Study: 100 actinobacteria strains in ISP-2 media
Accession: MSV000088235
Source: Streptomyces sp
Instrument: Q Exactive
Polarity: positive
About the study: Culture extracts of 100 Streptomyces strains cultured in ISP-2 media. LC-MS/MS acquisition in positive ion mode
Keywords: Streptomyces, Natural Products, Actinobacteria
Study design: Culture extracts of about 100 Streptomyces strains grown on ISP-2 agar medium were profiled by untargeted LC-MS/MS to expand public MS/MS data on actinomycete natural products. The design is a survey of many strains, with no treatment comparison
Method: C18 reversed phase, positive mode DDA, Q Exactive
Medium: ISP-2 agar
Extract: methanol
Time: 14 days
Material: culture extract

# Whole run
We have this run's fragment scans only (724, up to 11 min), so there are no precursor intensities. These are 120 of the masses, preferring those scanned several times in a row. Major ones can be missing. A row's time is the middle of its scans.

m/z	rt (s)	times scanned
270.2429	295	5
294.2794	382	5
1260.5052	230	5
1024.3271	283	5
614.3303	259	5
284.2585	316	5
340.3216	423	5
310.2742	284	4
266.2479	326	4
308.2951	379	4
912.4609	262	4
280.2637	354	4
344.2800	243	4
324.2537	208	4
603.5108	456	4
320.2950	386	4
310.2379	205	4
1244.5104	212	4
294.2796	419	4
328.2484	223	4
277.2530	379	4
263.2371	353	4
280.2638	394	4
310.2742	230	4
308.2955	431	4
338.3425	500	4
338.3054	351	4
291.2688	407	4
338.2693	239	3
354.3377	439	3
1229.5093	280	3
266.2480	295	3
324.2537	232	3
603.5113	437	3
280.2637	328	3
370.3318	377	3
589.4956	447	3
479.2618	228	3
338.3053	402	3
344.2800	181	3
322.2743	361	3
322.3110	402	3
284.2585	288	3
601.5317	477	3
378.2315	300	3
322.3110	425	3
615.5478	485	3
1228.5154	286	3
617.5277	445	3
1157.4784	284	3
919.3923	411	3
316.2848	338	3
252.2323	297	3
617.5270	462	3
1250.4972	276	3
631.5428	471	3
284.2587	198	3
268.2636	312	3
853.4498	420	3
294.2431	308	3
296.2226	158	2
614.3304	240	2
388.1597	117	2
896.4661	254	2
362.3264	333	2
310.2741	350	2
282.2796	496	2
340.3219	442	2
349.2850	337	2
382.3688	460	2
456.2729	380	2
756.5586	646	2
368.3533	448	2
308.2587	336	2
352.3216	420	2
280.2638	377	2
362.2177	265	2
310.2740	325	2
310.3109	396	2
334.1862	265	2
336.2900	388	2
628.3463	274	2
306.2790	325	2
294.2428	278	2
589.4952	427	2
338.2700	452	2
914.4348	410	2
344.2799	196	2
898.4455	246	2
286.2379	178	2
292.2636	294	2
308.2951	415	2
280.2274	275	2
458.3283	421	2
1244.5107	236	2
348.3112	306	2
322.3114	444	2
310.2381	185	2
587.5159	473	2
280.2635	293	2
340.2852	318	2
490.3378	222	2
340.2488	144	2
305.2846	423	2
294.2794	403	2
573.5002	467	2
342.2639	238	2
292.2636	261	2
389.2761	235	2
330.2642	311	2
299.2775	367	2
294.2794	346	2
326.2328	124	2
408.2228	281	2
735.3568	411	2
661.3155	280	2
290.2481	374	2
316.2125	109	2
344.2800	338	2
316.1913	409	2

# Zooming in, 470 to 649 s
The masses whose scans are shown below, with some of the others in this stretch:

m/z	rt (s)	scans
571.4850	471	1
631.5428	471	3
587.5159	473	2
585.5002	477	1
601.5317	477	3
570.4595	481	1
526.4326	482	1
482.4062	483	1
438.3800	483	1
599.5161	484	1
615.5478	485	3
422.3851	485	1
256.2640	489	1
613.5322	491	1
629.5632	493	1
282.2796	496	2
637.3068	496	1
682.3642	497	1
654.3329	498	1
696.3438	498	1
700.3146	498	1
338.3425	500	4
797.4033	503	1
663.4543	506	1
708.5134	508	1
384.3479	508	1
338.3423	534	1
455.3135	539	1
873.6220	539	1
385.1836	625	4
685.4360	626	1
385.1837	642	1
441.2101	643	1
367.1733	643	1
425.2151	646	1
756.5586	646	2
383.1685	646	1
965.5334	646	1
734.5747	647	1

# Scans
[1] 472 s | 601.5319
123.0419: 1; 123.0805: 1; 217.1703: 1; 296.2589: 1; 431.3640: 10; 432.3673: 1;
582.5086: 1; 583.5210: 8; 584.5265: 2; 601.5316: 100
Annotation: C36H74O4P+ fits the precursor's mass; [M+H]+ of C36H73O4P. Structure not assigned.
Fragment ions:
- 601.5316: precursor
- 583.5210: C36H72O3P+ (loss of H2O)
- 431.3640: C25H52O3P+
- 123.0805: C8H11O+

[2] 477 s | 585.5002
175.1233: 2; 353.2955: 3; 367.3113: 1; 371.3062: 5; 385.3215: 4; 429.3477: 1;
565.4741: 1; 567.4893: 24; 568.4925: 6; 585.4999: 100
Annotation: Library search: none. Formula candidates: C37H65N2O3+ 0.83. Top candidate: [M+H]+ of C37H64N2O3. Assuming C37H65N2O3+: assigned product ions: 567.4893 C37H63N2O2+, 429.3477 C27H45N2O2+, 385.3215 C25H41N2O+, 371.3062 C24H39N2O+, 367.3113 C25H39N2+, 353.2955 C24H37N2+, 175.1233 C11H15N2+. Losses from the precursor: H2O to 567.4893.

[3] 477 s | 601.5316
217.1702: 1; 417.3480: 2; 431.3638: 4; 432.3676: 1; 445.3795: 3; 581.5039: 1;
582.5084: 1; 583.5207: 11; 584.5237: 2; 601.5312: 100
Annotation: Formula only (level 4): C36H73O4P, [M+H]+.
Fragment ions:
- 601.5312: precursor
- 583.5207: C36H72O3P+ (loss of H2O)
- 445.3795: C26H54O3P+
- 431.3638: C25H52O3P+
- 417.3480: C24H50O3P+

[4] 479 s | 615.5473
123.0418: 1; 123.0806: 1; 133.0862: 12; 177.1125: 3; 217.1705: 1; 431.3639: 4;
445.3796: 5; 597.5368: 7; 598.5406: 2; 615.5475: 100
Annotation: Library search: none. Formula candidates: C39H71N2O3+ 0.53; C37H76O4P+ 0.47. Top candidate: [M+H]+ of C39H70N2O3. Assuming C39H71N2O3+: assigned ions: 597.5368 C39H69N2O2+, 445.3796 C28H49N2O2+, 431.3639 C27H47N2O2+, 217.1705 C14H21N2+, 123.0806 C8H11O+. Losses from the precursor: H2O to 597.5368.

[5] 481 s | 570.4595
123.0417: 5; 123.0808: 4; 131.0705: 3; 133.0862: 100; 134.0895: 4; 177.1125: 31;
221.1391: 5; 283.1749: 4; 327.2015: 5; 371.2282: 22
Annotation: Ion C29H64NO9+, likely [M+NH4]+ of C29H60O9; structure open. Confidence 0.90. Likely class: Organooxygen compounds.
Fragment ions:
- 371.2282: C16H35O9+
- 327.2015: C14H31O8+
- 283.1749: C12H27O7+
- 221.1391: C10H21O5+
- 177.1125: C8H17O4+
- 133.0862: C6H13O3+
- 123.0808: C8H11O+
Chance of each structure for C29H60O9 [M+NH4]+:
- CCCCCCCCCCCC(C)OCCOCCOCCOCCOCCOCCOCCOCCO (0.27)
- CCCCCCCCCCCCCOCCOCCOCCOCCOCCOCCOCCOCCO (0.18)
- other (0.55)

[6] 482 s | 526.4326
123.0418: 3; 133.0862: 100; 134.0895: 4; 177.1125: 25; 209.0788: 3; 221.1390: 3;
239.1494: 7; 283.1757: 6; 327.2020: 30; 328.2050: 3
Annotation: Ion C27H60NO8+, likely [M+NH4]+ of C27H56O8; structure open. Confidence 0.98.
Fragment ions:
- 327.2020: C14H31O8+
- 283.1757: C12H27O7+
- 239.1494: C10H23O6+
Chance of each structure for C27H56O8 [M+NH4]+:
- CCCCCCCCCCCCCOCCOCCOCCOCCOCCOCCOCCO (0.17)
- CCCCCCCCCCCC(C)OCCOCCOCCOCCOCCOCCOCCO (in silico) (0.09)
- other (0.74)

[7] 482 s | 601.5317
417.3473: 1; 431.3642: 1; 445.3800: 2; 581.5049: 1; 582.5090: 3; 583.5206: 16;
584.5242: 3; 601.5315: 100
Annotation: Formula only (level 4): C36H73O4P, [M+H]+.
Fragment ions:
- 601.5315: precursor
- 583.5206: C36H72O3P+ (loss of H2O)
- 445.3800: C26H54O3P+
- 431.3642: C25H52O3P+

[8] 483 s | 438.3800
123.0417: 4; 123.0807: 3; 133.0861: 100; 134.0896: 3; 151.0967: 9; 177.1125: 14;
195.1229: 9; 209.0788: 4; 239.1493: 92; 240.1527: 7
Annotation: Ion C23H52NO6+, likely [M+NH4]+ of C23H48O6; structure open. Confidence 0.92.
Fragment ions:
- 239.1493: C10H23O6+
- 195.1229: C8H19O5+
- 151.0967: C6H15O4+
Chance of each structure for C23H48O6 [M+NH4]+:
- 2-[2-[2-[2-(2-tridecoxyethoxy)ethoxy]ethoxy]ethoxy]ethanol, CCCCCCCCCCCCCOCCOCCOCCOCCOCCO (0.13)
- CCCCCCCCCCCC(C)OCCOCCOCCOCCOCCO (in silico) (0.12)
- other (0.75)

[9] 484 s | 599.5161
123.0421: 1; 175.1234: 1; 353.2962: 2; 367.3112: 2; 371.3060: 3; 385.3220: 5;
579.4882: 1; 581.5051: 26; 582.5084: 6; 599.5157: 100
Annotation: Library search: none. Formula candidates: C38H67N2O3+ 0.53. Top candidate: [M+H]+ of C38H66N2O3. Assuming C38H67N2O3+: fragments: 581.5051 C38H65N2O2+, 385.3220 C25H41N2O+, 371.3060 C24H39N2O+, 367.3112 C25H39N2+, 353.2962 C24H37N2+, 175.1234 C11H15N2+. Losses from the precursor: H2O to 581.5051.

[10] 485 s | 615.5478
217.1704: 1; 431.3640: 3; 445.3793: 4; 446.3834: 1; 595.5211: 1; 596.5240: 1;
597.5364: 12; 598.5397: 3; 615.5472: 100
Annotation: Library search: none. Formula candidates: C39H71N2O3+ 0.53; C37H76O4P+ 0.37. Top candidate: [M+H]+ of C39H70N2O3. Assuming C39H71N2O3+: fragments: 597.5364 C39H69N2O2+, 445.3793 C28H49N2O2+, 431.3640 C27H47N2O2+, 217.1704 C14H21N2+. Losses from the precursor: H2O to 597.5364.

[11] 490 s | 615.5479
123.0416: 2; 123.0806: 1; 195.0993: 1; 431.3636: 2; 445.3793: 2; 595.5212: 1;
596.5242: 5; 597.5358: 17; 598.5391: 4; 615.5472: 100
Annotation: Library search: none. No confident formula. Losses from the precursor: H2O to 597.5358. Fragments with one fitting formula: 123.0806 C8H11O+.

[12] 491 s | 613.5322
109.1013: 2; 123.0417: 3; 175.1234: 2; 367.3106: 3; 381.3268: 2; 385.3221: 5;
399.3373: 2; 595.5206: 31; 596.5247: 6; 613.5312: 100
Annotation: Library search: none. Formula candidates: C39H69N2O3+ 0.44. Losses from the precursor: H2O to 595.5206. Fragments with one fitting formula: 109.1013 C8H13+.

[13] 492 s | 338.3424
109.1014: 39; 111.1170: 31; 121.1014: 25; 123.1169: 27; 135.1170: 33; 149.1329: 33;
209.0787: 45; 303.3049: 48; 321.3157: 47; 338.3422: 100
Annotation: Tentatively the lipid FA 22:1 amide (C22H43NO, [M+H]+). Confidence 0.58.
Fragment ions:
- 338.3422: precursor
- 321.3157: C22H41O+ (loss of NH3)
- 303.3049: C22H39+ (loss of H2O + NH3)
- 149.1329: C11H17+
- 135.1170: C10H15+
- 123.1169: C9H15+
- 121.1014: C9H13+
- 111.1170: C8H15+
- 109.1014: C8H13+

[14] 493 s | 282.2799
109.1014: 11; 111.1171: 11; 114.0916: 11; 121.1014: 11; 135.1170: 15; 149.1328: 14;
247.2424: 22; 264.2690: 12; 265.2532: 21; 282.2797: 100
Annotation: Tentatively the lipid FA 18:1 amide (C18H35NO, [M+H]+). Confidence 0.52.
Fragment ions:
- 282.2797: precursor
- 265.2532: C18H33O+ (loss of NH3)
- 264.2690: C18H34N+ (loss of H2O)
- 247.2424: C18H31+ (loss of H2O + NH3)
- 149.1328: C11H17+
- 135.1170: C10H15+
- 121.1014: C9H13+
- 114.0916: C6H12NO+
- 111.1171: C8H15+
- 109.1014: C8H13+

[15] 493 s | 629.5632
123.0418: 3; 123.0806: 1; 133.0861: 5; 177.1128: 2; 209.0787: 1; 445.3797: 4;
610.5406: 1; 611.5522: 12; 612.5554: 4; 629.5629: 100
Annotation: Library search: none. Formula candidates: C40H73N2O3+ 0.52; C38H78O4P+ 0.33. Top candidate: [M+H]+ of C40H72N2O3. Assuming C40H73N2O3+: fragment formulas: 611.5522 C40H71N2O2+, 445.3797 C28H49N2O2+, 123.0806 C8H11O+. Losses from the precursor: H2O to 611.5522.

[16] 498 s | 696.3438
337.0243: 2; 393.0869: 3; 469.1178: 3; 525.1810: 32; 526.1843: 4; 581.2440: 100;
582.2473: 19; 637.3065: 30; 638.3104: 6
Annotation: Formula C37H42FN9O4 ([M+H]+), rings plus double bonds: 21. No structure assigned.
Fragment ions:
- 637.3065: C35H38FN8O3+ (loss of C2H5NO)
- 525.1810: C27H22FN8O3+

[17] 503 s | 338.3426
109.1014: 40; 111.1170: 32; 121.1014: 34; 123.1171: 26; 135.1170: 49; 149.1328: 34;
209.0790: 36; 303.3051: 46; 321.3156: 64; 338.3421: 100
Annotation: [M+H]+ of C22H43NO. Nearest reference: FA 22:1 amide; the fit is partial.
Fragment ions:
- 338.3421: precursor
- 321.3156: C22H41O+ (loss of NH3)
- 303.3051: C22H39+ (loss of H2O + NH3)
- 149.1328: C11H17+
- 135.1170: C10H15+
- 123.1171: C9H15+
- 121.1014: C9H13+
- 111.1170: C8H15+
- 109.1014: C8H13+

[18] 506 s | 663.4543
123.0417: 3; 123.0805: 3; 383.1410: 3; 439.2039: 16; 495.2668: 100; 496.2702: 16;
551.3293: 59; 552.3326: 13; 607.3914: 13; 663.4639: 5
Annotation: [M+H]+ of Tris(2,4-di-tert-butylphenyl)phosphate (C42H63O4P); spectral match. c1(C(C)(C)C)cc(C(C)(C)C)ccc1OP(=O)(Oc1ccc(C(C)(C)C)cc1C(C)(C)C)Oc1ccc(C(C)(C)C)cc1C(C)(C)C.
Fragment ions:
- 607.3914: C38H56O4P+ (loss of C4H8)
- 551.3293: C34H48O4P+
- 495.2668: C30H40O4P+
- 439.2039: C26H32O4P+
- 383.1410: C22H24O4P+

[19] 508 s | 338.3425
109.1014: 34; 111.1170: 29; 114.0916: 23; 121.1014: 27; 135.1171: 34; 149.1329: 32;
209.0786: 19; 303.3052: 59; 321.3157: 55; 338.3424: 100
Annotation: Level 3: C22H43NO | [M+H]+ | FA 22:1 amide or isomer. The chain is known only by its carbons and double bonds.
Fragment ions:
- 338.3424: precursor
- 321.3157: C22H41O+ (loss of NH3)
- 303.3052: C22H39+ (loss of H2O + NH3)
- 149.1329: C11H17+
- 135.1171: C10H15+
- 121.1014: C9H13+
- 114.0916: C6H12NO+
- 111.1170: C8H15+
- 109.1014: C8H13+

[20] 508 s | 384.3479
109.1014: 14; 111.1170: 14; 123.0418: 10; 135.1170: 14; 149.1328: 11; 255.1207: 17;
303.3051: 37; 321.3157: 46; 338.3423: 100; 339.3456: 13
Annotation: Ion C23H46NO3+, likely [M+H]+ of C23H45NO3; structure open. Confidence 0.98.
Fragment ions:
- 338.3423: C22H44NO+ (loss of CH2O2)
- 321.3157: C22H41O+ (loss of CH5NO2)
- 303.3051: C22H39+
- 149.1328: C11H17+
- 135.1170: C10H15+
- 111.1170: C8H15+
- 109.1014: C8H13+

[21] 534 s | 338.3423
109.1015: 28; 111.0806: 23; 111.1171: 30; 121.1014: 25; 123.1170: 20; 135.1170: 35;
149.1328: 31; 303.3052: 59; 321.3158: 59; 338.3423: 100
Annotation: Tentative: FA 22:1 amide (C22H43NO, [M+H]+). Double-bond position and branching are not determined.
Fragment ions:
- 338.3423: precursor
- 321.3158: C22H41O+ (loss of NH3)
- 303.3052: C22H39+ (loss of H2O + NH3)
- 149.1328: C11H17+
- 135.1170: C10H15+
- 123.1170: C9H15+
- 121.1014: C9H13+
- 111.1171: C8H15+
- 109.1015: C8H13+

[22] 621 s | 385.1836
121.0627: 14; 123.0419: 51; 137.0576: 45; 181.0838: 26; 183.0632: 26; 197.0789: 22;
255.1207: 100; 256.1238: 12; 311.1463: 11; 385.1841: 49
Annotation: Ion formula probably C17H30NaO8+. Confidence 0.60.
Fragment ions:
- 385.1841: precursor
- 311.1463: C14H24NaO6+ (loss of C3H6O2)
- 255.1207: C11H20NaO5+
- 197.0789: C8H14NaO4+
- 183.0632: C7H12NaO4+
- 181.0838: C8H14NaO3+
- 137.0576: C6H10NaO2+
- 123.0419: C5H8NaO2+
- 121.0627: C6H10NaO+

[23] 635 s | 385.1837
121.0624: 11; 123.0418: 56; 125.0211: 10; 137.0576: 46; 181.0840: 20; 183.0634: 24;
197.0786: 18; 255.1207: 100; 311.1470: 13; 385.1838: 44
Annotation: Ion formula probably C17H30NaO8+. Confidence 0.60.
Fragment ions:
- 385.1838: precursor
- 311.1470: C14H24NaO6+ (loss of C3H6O2)
- 255.1207: C11H20NaO5+
- 197.0786: C8H14NaO4+
- 183.0634: C7H12NaO4+
- 181.0840: C8H14NaO3+
- 137.0576: C6H10NaO2+
- 125.0211: C4H6NaO3+
- 123.0418: C5H8NaO2+
- 121.0624: C6H10NaO+

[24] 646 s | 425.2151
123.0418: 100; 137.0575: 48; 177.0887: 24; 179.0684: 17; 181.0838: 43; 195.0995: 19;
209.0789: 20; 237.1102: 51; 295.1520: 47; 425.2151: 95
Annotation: Ion C20H34NaO8+, likely [M+Na]+ of C20H34O8; structure open. Confidence 0.90.
Fragment ions:
- 425.2151: precursor
- 295.1520: C14H24NaO5+
- 237.1102: C11H18NaO4+
- 209.0789: C9H14NaO4+
- 195.0995: C9H16NaO3+
- 181.0838: C8H14NaO3+
- 179.0684: C8H12NaO3+
- 177.0887: C9H14NaO2+
- 137.0575: C6H10NaO2+
- 123.0418: C5H8NaO2+

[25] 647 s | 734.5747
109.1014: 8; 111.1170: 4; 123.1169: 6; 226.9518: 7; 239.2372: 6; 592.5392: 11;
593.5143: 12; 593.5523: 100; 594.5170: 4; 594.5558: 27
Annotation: Composition C40H81NO8P+; not identified further. Confidence 0.99.
Fragment ions:
- 593.5523: C38H73O4+
- 593.5143: C37H69O5+
- 239.2372: C16H31O+
- 123.1169: C9H15+
- 109.1014: C8H13+

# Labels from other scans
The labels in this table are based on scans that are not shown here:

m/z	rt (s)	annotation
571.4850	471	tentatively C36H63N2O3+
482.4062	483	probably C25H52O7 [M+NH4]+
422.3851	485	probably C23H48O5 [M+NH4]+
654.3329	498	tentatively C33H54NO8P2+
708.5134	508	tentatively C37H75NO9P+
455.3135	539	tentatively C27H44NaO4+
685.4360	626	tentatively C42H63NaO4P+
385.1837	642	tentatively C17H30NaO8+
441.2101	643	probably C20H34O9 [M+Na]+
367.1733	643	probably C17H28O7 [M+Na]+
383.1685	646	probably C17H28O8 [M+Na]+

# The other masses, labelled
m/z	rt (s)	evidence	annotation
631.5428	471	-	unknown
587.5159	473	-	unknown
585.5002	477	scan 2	unknown
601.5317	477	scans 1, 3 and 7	probably C36H73O4P [M+H]+
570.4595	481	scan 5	probably C29H60O9 [M+NH4]+
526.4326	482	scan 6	probably C27H56O8 [M+NH4]+
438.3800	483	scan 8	probably C23H48O6 [M+NH4]+
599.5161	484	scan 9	unknown
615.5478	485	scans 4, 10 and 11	unknown
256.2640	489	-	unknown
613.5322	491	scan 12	unknown
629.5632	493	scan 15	unknown
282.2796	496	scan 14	tentatively FA 18:1 amide, C18H35NO [M+H]+, usually a lab contaminant
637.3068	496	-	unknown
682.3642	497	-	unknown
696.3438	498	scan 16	probably C37H42FN9O4 [M+H]+
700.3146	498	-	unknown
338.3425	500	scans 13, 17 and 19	tentatively FA 22:1 amide, C22H43NO [M+H]+, usually a lab contaminant
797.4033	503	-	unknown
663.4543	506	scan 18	putatively Tris(2,4-di-tert-butylphenyl)phosphate, C42H63O4P [M+H]+, usually a lab contaminant
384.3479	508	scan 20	probably C23H45NO3 [M+H]+
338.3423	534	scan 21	tentatively FA 22:1 amide or an isomer, C22H43NO [M+H]+, usually a lab contaminant
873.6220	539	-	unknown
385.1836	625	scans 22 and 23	tentatively C17H30NaO8+
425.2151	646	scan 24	probably C20H34O8 [M+Na]+
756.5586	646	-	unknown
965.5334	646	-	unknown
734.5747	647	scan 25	C40H81NO8P+